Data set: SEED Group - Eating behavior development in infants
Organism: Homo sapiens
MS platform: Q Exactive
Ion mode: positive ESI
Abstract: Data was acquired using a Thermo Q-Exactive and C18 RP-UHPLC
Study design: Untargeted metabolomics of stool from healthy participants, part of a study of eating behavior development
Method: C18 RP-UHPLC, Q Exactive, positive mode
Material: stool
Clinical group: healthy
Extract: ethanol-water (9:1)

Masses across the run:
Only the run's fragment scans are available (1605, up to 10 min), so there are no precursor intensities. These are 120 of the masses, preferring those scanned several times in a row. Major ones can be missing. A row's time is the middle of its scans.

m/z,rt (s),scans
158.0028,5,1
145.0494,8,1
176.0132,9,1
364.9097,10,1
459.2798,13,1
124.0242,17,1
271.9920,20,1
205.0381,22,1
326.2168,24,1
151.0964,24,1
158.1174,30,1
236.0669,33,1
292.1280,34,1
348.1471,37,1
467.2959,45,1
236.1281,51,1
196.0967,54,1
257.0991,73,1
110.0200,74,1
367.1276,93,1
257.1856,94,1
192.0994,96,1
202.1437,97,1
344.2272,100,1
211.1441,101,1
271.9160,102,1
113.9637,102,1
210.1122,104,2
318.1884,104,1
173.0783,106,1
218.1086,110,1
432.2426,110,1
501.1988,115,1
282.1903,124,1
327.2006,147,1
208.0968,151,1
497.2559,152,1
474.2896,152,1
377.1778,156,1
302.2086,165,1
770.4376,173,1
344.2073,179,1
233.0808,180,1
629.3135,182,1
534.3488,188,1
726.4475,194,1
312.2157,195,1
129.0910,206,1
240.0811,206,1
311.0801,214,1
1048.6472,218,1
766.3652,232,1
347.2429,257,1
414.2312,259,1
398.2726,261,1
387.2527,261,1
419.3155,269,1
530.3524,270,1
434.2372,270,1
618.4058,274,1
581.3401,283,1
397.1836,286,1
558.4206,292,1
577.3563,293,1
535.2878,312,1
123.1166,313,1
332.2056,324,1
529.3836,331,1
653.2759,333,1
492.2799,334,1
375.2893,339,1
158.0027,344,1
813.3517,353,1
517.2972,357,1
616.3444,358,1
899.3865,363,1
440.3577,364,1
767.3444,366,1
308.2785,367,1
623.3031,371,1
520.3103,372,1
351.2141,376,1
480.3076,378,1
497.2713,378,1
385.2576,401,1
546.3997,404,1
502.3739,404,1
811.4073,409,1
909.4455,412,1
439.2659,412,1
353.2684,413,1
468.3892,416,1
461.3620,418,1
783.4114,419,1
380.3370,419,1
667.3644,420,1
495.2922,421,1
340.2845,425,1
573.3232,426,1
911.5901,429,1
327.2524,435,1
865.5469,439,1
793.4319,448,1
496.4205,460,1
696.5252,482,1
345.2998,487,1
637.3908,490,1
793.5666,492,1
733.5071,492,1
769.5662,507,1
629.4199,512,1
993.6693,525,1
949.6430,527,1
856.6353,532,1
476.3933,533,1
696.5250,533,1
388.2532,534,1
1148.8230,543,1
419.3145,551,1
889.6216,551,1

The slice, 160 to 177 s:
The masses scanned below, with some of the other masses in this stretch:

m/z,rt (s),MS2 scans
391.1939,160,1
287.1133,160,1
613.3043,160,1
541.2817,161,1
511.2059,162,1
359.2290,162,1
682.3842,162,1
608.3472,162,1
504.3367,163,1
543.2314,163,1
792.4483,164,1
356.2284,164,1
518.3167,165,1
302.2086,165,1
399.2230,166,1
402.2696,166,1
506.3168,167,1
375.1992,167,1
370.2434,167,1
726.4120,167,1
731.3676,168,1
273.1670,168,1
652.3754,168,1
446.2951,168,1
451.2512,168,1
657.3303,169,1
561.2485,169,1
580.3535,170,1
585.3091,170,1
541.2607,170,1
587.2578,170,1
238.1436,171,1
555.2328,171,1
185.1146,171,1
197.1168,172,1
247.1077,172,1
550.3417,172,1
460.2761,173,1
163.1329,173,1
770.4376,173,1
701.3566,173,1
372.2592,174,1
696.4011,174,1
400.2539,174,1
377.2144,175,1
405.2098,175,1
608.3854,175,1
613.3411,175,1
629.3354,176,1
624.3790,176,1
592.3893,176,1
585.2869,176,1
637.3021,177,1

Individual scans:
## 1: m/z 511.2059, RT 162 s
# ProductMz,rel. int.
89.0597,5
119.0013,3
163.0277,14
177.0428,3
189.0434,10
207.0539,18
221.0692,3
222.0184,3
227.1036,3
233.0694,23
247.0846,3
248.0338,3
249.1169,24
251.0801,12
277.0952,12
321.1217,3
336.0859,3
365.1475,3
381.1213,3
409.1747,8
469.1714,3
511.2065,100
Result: Neutral losses: C6H10O4 to 365.1475. Fragments with one fitting formula: 89.0597 C4H9O2+.

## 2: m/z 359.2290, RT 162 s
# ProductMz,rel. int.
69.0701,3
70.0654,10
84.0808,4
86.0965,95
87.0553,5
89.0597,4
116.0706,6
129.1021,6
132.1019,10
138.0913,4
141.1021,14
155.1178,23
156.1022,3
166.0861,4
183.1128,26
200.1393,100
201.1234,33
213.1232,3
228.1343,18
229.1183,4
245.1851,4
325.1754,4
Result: [M+H]+ of C16H30N4O5; a weak lead is Asn-Leu-Ile, CCC(C)C(NC(=O)C(CC(C)C)NC(=O)C(N)CC(N)=O)C(=O)O or something close to it. Likely class: Polypeptides.
Peaks:
- 229.1183 C10H17N2O4+
- 228.1343 C10H18N3O3+
- 201.1234 C9H17N2O3+
- 200.1393 C9H18N3O2+
- 183.1128 C9H15N2O2+
- 155.1178 C8H15N2O+
- 141.1021 C7H13N2O+
- 132.1019 C6H14NO2+
- 129.1021 C6H13N2O+
- 116.0706 C5H10NO2+
- 87.0553 C3H7N2O+
- 86.0965 C5H12N+
- 84.0808 C5H10N+
- 70.0654 C4H8N+

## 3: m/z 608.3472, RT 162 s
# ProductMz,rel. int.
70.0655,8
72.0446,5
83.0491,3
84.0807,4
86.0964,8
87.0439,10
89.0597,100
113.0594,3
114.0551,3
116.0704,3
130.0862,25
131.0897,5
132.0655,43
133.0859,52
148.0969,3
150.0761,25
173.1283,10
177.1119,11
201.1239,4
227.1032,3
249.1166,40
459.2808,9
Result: The ion is C25H54NO15+. Likely class: Organooxygen compounds. This scan alone may not settle the call.
Peaks:
- 459.2808 C20H43O11+
- 177.1119 C8H17O4+
- 150.0761 C5H12NO4+
- 89.0597 C4H9O2+
- 87.0439 C4H7O2+

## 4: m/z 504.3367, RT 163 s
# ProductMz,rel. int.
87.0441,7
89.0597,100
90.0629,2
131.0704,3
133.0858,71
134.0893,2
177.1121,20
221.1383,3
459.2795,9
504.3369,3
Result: Tentatively CCOCCOCCOCCOCCOCCOCCOCCOCCOCCOCCO (C22H46O11, [M+NH4]+). Likely class: Organooxygen compounds.
Peaks:
- 504.3369 C22H50NO11+ (precursor)
- 459.2795 C20H43O11+ loss of C2H7N
- 177.1121 C8H17O4+
- 89.0597 C4H9O2+
- 87.0441 C4H7O2+
Candidates for C22H46O11 [M+NH4]+, with the chance of each:
- CCOCCOCCOCCOCCOCCOCCOCCOCCOCCOCCO, p=0.64
- OCCOCCOCCOCCOCCCCOCCOCCOCCOCCOCCO, p=0.03
- something else, p=0.33

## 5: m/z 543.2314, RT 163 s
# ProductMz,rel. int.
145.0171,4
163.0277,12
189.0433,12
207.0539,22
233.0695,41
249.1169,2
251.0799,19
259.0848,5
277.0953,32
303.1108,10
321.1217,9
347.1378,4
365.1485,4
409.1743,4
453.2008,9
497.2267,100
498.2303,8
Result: Best ion formula, uncertain: C26H36N2NaO9+. Another ion of the same compound would help confirm this.
Peaks:
- 497.2267 C25H34N2NaO7+ loss of CH2O2
- 321.1217 C17H18N2NaO3+
- 303.1108 C17H16N2NaO2+
- 277.0953 C15H14N2NaO2+
- 259.0848 C15H12N2NaO+
- 251.0799 C13H12N2NaO2+
- 207.0539 C11H8N2NaO+
- 189.0433 C11H6N2Na+

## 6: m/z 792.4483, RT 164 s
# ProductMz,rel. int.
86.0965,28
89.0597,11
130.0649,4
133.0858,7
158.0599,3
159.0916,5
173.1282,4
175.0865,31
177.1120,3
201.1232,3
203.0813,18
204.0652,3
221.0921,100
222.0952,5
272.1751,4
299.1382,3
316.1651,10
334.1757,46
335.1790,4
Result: Fragments with one fitting formula: 159.0916 C10H11N2+, 89.0597 C4H9O2+, 86.0965 C5H12N+.

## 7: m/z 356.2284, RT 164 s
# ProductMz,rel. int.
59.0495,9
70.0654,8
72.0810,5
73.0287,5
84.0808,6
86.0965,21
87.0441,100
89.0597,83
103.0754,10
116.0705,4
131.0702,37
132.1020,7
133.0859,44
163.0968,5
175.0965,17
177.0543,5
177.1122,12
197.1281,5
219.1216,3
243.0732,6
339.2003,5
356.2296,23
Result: Best ion formula, uncertain: C15H34NO8+.
Peaks:
- 356.2296 C15H34NO8+ (precursor)
- 339.2003 C15H31O8+ loss of NH3
- 177.1122 C8H17O4+
- 177.0543 C10H9O3+
- 175.0965 C8H15O4+
- 163.0968 C7H15O4+
- 131.0702 C6H11O3+
- 103.0754 C5H11O2+
- 89.0597 C4H9O2+
- 87.0441 C4H7O2+
- 73.0287 C3H5O2+
- 59.0495 C3H7O+

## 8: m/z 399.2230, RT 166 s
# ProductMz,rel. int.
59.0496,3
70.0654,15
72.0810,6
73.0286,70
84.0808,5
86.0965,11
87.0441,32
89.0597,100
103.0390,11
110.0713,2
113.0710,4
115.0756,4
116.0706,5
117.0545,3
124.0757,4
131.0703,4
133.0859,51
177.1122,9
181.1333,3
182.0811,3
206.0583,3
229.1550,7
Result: Fragments with one fitting formula: 116.0706 C5H10NO2+, 103.0390 C4H7O3+, 89.0597 C4H9O2+, 87.0441 C4H7O2+, 86.0965 C5H12N+, 73.0286 C3H5O2+, 72.0810 C4H10N+, 70.0654 C4H8N+. Ranked ion formulas (unconfirmed): C18H31N4O6+, score 0.21.

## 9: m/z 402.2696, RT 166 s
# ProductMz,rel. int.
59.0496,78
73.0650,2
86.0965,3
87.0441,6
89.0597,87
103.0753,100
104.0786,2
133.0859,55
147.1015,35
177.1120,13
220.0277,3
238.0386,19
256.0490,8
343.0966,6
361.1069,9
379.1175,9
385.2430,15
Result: Tentatively COCCOCCOCCOCCOCCOCCOCCOCCO (C17H36O9, [M+NH4]+). Likely class: Organooxygen compounds.
Peaks:
- 385.2430 C17H37O9+ loss of NH3
- 177.1120 C8H17O4+
- 147.1015 C7H15O3+
- 103.0753 C5H11O2+
- 89.0597 C4H9O2+
- 87.0441 C4H7O2+
- 59.0496 C3H7O+
Candidates for C17H36O9 [M+NH4]+, with the chance of each:
- COCCOCCOCCOCCOCCOCCOCCOCCO, p=0.69
- something else, p=0.31

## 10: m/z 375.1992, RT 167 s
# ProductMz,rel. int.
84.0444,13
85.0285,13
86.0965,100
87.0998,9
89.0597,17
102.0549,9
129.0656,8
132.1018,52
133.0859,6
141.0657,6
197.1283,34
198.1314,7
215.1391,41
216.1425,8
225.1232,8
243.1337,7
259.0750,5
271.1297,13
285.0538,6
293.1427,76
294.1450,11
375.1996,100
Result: Fragments with one fitting formula: 141.0657 C6H9N2O2+, 129.0656 C5H9N2O2+, 102.0549 C4H8NO2+, 89.0597 C4H9O2+, 86.0965 C5H12N+, 85.0285 C4H5O2+, 84.0444 C4H6NO+.

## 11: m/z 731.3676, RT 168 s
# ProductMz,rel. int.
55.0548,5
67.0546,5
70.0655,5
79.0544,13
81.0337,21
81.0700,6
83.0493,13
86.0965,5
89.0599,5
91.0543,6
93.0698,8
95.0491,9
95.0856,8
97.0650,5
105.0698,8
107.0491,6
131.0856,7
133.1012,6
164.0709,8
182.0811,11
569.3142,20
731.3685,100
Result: Neutral losses: C6H10O5 to 569.3142. Fragments with one fitting formula: 131.0856 C10H11+, 105.0698 C8H9+, 97.0650 C6H9O+, 95.0856 C7H11+, 93.0698 C7H9+, 91.0543 C7H7+, 89.0599 C4H9O2+, 86.0965 C5H12N+, 83.0493 C5H7O+, 81.0700 C6H9+, 81.0337 C5H5O+, 79.0544 C6H7+, 70.0655 C4H8N+, 67.0546 C5H7+, 55.0548 C4H7+.

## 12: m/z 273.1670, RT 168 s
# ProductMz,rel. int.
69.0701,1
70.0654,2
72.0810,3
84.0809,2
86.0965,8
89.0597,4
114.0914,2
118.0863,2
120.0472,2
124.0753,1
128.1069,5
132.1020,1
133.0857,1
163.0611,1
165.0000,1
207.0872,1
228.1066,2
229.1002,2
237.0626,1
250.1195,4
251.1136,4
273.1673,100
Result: Fragments with one fitting formula: 114.0914 C6H12NO+, 89.0597 C4H9O2+, 86.0965 C5H12N+, 84.0809 C5H10N+, 72.0810 C4H10N+, 70.0654 C4H8N+, 69.0701 C5H9+.

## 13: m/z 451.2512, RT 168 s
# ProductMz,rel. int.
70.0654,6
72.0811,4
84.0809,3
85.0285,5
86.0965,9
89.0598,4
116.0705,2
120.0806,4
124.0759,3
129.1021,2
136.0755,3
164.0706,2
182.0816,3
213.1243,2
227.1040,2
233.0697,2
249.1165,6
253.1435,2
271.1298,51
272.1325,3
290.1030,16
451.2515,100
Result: Fragments with one fitting formula: 124.0759 C7H10NO+, 120.0806 C8H10N+, 89.0598 C4H9O2+, 86.0965 C5H12N+, 85.0285 C4H5O2+, 84.0809 C5H10N+, 72.0811 C4H10N+, 70.0654 C4H8N+.

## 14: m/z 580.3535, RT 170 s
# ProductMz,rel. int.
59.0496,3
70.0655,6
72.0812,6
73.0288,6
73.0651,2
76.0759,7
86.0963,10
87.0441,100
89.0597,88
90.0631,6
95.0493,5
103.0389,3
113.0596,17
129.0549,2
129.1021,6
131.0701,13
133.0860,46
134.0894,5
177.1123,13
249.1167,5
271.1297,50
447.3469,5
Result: C24H54NO14+; most likely C24H50O14 as [M+NH4]+. No structure assigned. Likely class: Organooxygen compounds.
Peaks:
- 177.1123 C8H17O4+
- 131.0701 C6H11O3+
- 113.0596 C6H9O2+
- 95.0493 C6H7O+
- 89.0597 C4H9O2+
- 87.0441 C4H7O2+
- 73.0288 C3H5O2+
Candidates for C24H50O14 [M+NH4]+, with the chance of each:
- OCCOCCOCCOCCOCCOCCOOCCOCCOCCOCCOCCOCCO, p=0.19
- OCCOCCOCCOCCOCCOCCOCCOCCOCCOCCOCCOCCOO, p=0.05
- something else, p=0.76

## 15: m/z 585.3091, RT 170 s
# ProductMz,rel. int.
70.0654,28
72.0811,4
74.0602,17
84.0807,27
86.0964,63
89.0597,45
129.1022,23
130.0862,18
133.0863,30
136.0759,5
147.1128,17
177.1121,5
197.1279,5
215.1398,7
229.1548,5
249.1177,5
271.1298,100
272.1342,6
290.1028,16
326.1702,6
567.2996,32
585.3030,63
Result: Elutes with scan 14, and together they fit one molecule, C24H50O14, as [M+NH4]+ there and [M+Na]+ here. Without that clue: Neutral losses: H2O to 567.2996. Fragments with one fitting formula: 147.1128 C6H15N2O2+, 129.1022 C6H13N2O+, 89.0597 C4H9O2+, 86.0964 C5H12N+, 84.0807 C5H10N+, 74.0602 C3H8NO+, 70.0654 C4H8N+.

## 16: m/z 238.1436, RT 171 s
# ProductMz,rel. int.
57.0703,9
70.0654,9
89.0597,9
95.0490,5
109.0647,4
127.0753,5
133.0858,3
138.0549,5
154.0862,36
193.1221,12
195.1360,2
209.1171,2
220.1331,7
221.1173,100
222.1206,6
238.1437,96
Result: The ion is C13H20NO3+.
Peaks:
- 238.1437 C13H20NO3+ (precursor)
- 221.1173 C13H17O3+ loss of NH3
- 220.1331 C13H18NO2+ loss of H2O
- 193.1221 C12H17O2+ loss of CH3NO
- 154.0862 C8H12NO2+ loss of C5H8O
- 138.0549 C7H8NO2+
- 127.0753 C7H11O2+
- 95.0490 C6H7O+
- 70.0654 C4H8N+
- 57.0703 C4H9+

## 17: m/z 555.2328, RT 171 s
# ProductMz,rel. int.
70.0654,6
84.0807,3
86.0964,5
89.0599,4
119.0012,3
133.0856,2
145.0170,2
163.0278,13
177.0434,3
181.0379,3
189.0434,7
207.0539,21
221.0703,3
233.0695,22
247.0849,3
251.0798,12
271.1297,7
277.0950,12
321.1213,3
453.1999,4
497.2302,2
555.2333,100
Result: Fragments with one fitting formula: 89.0599 C4H9O2+, 86.0964 C5H12N+, 84.0807 C5H10N+, 70.0654 C4H8N+.

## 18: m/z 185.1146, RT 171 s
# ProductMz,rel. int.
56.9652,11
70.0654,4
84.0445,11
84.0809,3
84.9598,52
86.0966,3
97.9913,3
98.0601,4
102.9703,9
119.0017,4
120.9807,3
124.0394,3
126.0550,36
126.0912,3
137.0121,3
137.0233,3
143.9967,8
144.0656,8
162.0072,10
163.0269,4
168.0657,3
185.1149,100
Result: The ion is C8H18NaO3+. Another ion of the same compound would help confirm this. Some main peaks are unassigned, so the spectrum may be mixed.

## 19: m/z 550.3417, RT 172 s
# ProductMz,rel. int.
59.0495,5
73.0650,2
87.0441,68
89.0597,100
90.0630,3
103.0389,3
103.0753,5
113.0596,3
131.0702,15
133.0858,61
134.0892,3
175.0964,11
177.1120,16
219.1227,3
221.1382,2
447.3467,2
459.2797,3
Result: C23H52NO13+; most likely C23H48O13 as [M+NH4]+. No structure assigned.
Peaks:
- 177.1120 C8H17O4+
- 175.0964 C8H15O4+
- 131.0702 C6H11O3+
- 103.0753 C5H11O2+
- 89.0597 C4H9O2+
- 87.0441 C4H7O2+
- 59.0495 C3H7O+

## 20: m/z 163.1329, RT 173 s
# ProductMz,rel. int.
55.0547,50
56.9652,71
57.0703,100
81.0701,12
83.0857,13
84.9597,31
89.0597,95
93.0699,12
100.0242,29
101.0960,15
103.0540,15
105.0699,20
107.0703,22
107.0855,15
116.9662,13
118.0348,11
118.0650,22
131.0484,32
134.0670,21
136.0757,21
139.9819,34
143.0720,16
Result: The ion is C8H19O3+.

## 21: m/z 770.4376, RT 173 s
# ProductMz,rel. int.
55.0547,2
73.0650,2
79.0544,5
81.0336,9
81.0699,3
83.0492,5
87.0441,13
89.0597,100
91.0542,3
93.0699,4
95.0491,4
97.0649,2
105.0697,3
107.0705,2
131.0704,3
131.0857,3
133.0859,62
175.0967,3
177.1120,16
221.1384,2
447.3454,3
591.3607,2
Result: Fragments with one fitting formula: 89.0597 C4H9O2+, 87.0441 C4H7O2+, 83.0492 C5H7O+, 81.0336 C5H5O+.

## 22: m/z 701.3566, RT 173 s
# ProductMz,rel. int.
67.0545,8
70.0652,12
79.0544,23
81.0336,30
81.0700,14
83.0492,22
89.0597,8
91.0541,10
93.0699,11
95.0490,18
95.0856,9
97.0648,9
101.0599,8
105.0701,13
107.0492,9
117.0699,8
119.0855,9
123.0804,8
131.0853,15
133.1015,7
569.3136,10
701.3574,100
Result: Neutral losses: C5H8O4 to 569.3136. Fragments with one fitting formula: 131.0853 C10H11+, 123.0804 C8H11O+, 119.0855 C9H11+, 117.0699 C9H9+, 107.0492 C7H7O+, 105.0701 C8H9+, 101.0599 C5H9O2+, 97.0648 C6H9O+, 95.0856 C7H11+, 93.0699 C7H9+, 91.0541 C7H7+, 89.0597 C4H9O2+, 83.0492 C5H7O+, 81.0700 C6H9+, 81.0336 C5H5O+, 79.0544 C6H7+, 70.0652 C4H8N+, 67.0545 C5H7+.

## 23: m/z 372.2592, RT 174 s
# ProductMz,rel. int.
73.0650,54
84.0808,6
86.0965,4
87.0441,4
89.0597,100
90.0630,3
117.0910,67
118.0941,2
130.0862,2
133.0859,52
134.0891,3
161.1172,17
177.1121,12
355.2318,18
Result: Likely CCOCCOCCOCCOCCOCCOCCOCCO (C16H34O8, [M+NH4]+). Likely class: Organooxygen compounds.
Peaks:
- 355.2318 C16H35O8+ loss of NH3
- 177.1121 C8H17O4+
- 161.1172 C8H17O3+
- 117.0910 C6H13O2+
- 89.0597 C4H9O2+
- 73.0650 C4H9O+
Candidates for C16H34O8 [M+NH4]+, with the chance of each:
- CCOCCOCCOCCOCCOCCOCCOCCO, p=0.73
- something else, p=0.27

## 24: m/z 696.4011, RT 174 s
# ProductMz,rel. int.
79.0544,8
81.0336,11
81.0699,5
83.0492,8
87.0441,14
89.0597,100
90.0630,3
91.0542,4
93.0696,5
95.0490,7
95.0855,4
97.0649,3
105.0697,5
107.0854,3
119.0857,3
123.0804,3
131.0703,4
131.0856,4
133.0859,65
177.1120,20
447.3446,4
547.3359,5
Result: C29H62NO17+; most likely C29H58O17 as [M+NH4]+. No structure assigned. Likely class: Organooxygen compounds. This scan alone may not settle the call.
Peaks:
- 177.1120 C8H17O4+
- 105.0697 C8H9+
- 95.0855 C7H11+
- 95.0490 C6H7O+
- 93.0696 C7H9+
- 89.0597 C4H9O2+
- 87.0441 C4H7O2+
- 83.0492 C5H7O+
- 81.0699 C6H9+
- 81.0336 C5H5O+
- 79.0544 C6H7+
Candidates for C29H58O17 [M+NH4]+, with the chance of each:
- OCCOCCOCCOCCOCCOCCOCCOCCOCCOCCOCCOCCOC1OCC(O)C(O)C1O (in silico), p=0.11
- OCCOCCOCCOCCOCCOCCOCCOCCOCCOCCOCCOCCOC1OC(CO)C(O)C1O (in silico), p=0.04
- something else, p=0.85

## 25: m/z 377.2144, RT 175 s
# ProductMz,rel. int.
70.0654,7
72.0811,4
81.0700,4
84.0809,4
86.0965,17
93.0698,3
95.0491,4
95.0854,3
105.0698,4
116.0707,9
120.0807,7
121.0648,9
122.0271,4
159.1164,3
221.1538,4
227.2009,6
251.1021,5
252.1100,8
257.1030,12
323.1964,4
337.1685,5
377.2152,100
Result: Appears at about the same time as scan 23, and the two masses fit one molecule, C16H34O8, as [M+NH4]+ there and [M+Na]+ here. Without that clue: Fragments with one fitting formula: 159.1164 C12H15+, 121.0648 C8H9O+, 120.0807 C8H10N+, 116.0707 C5H10NO2+, 105.0698 C8H9+, 95.0854 C7H11+, 93.0698 C7H9+, 86.0965 C5H12N+, 84.0809 C5H10N+, 81.0700 C6H9+, 72.0811 C4H10N+, 70.0654 C4H8N+.

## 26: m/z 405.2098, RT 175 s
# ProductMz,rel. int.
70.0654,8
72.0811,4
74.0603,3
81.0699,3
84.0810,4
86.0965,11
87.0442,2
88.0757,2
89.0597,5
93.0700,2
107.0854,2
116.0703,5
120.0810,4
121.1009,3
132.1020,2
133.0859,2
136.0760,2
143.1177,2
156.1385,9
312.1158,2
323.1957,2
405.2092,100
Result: Fragments with one fitting formula: 156.1385 C9H18NO+, 136.0760 C8H10NO+, 132.1020 C6H14NO2+, 121.1009 C9H13+, 120.0810 C8H10N+, 116.0703 C5H10NO2+, 107.0854 C8H11+, 93.0700 C7H9+, 89.0597 C4H9O2+, 88.0757 C4H10NO+, 87.0442 C4H7O2+, 86.0965 C5H12N+, 84.0810 C5H10N+, 81.0699 C6H9+, 74.0603 C3H8NO+, 72.0811 C4H10N+, 70.0654 C4H8N+.

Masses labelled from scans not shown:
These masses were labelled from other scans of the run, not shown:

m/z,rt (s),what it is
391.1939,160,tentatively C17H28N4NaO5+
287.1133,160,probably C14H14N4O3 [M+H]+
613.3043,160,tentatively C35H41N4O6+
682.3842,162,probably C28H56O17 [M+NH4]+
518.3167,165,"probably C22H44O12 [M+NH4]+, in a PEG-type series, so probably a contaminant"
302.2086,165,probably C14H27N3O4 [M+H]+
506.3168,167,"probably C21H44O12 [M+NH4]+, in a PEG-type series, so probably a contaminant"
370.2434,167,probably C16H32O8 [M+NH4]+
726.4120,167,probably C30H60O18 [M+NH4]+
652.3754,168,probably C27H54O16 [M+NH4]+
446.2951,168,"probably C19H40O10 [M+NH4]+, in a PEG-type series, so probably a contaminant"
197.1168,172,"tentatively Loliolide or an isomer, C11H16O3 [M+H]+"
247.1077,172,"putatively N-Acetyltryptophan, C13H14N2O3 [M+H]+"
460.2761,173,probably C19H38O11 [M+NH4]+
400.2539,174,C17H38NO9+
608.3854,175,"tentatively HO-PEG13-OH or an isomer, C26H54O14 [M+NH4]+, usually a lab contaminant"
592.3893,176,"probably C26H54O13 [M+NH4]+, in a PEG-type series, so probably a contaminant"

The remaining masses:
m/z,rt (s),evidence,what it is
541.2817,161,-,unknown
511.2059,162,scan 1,unknown
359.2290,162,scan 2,"tentatively Asn-Leu-Ile or an isomer, C16H30N4O5 [M+H]+"
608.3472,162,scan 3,probably C25H54NO15+
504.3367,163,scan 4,"tentatively CCOCCOCCOCCOCCOCCOCCOCCOCCOCCOCCO, C22H46O11 [M+NH4]+, usually a lab contaminant"
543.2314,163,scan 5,tentatively C26H36N2NaO9+
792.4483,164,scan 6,unknown
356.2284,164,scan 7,tentatively C15H34NO8+
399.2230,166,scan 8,unknown
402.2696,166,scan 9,"tentatively COCCOCCOCCOCCOCCOCCOCCOCCO, C17H36O9 [M+NH4]+, usually a lab contaminant"
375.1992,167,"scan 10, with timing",probably [M+Na]+ of the molecule that gives 370.2434 (C16H32O8)
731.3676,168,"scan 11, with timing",probably [M+Na]+ of the molecule that gives 726.4120 (C30H60O18)
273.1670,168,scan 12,unknown
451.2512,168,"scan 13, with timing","probably [M+Na]+ of the molecule that gives 446.2951 (C19H40O10), in a PEG-type series, so probably a contaminant"
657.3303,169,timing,probably [M+Na]+ of the molecule that gives 652.3754 (C27H54O16)
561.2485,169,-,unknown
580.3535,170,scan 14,probably C24H50O14 [M+NH4]+
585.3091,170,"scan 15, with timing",probably [M+Na]+ of the molecule that gives 580.3535 (C24H50O14)
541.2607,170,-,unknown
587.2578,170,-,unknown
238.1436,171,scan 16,C13H20NO3+
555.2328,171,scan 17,unknown
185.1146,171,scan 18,probably C8H18NaO3+ (the spectrum may be mixed)
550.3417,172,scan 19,"probably C23H48O13 [M+NH4]+, in a PEG-type series, so probably a contaminant"
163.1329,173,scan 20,probably C8H19O3+
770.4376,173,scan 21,unknown
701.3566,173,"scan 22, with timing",probably [M+Na]+ of the molecule that gives 696.4011 (C29H58O17)
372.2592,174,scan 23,"likely CCOCCOCCOCCOCCOCCOCCOCCO, C16H34O8 [M+NH4]+, usually a lab contaminant"
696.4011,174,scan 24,probably C29H58O17 [M+NH4]+
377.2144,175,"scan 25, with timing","probably [M+Na]+ of the molecule that gives 372.2592 (likely CCOCCOCCOCCOCCOCCOCCOCCO), usually a lab contaminant"
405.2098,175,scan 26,unknown
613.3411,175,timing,"probably [M+Na]+ of the molecule that gives 608.3854 (tentatively HO-PEG13-OH or an isomer), usually a lab contaminant"
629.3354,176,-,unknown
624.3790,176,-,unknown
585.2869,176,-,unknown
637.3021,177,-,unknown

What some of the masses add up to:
- At 167 s, 2 masses probably come from one molecule, C16H32O8: 370.2434 [M+NH4]+ and 375.1992 [M+Na]+.
- At 167 s, 2 masses probably come from one molecule, C30H60O18: 726.4120 [M+NH4]+ and 731.3676 [M+Na]+.
- At 168 s, 2 masses probably come from one molecule, C27H54O16: 652.3754 [M+NH4]+ and 657.3303 [M+Na]+.
- At 168 s, 2 masses probably come from one molecule, C19H40O10, in a PEG-type series, so probably a contaminant: 446.2951 [M+NH4]+ and 451.2512 [M+Na]+.
- At 170 s, 2 masses probably come from one molecule, C24H50O14: 580.3535 [M+NH4]+ and 585.3091 [M+Na]+.
- At 174 s, 2 masses probably come from one molecule, likely CCOCCOCCOCCOCCOCCOCCOCCO (C16H34O8), usually a lab contaminant: 372.2592 [M+NH4]+ and 377.2144 [M+Na]+.
- At 174 s, 2 masses probably come from one molecule, C29H58O17: 696.4011 [M+NH4]+ and 701.3566 [M+Na]+.
- At 175 s, 2 masses probably come from one molecule, tentatively HO-PEG13-OH or an isomer (C26H54O14), usually a lab contaminant: 608.3854 [M+NH4]+ and 613.3411 [M+Na]+.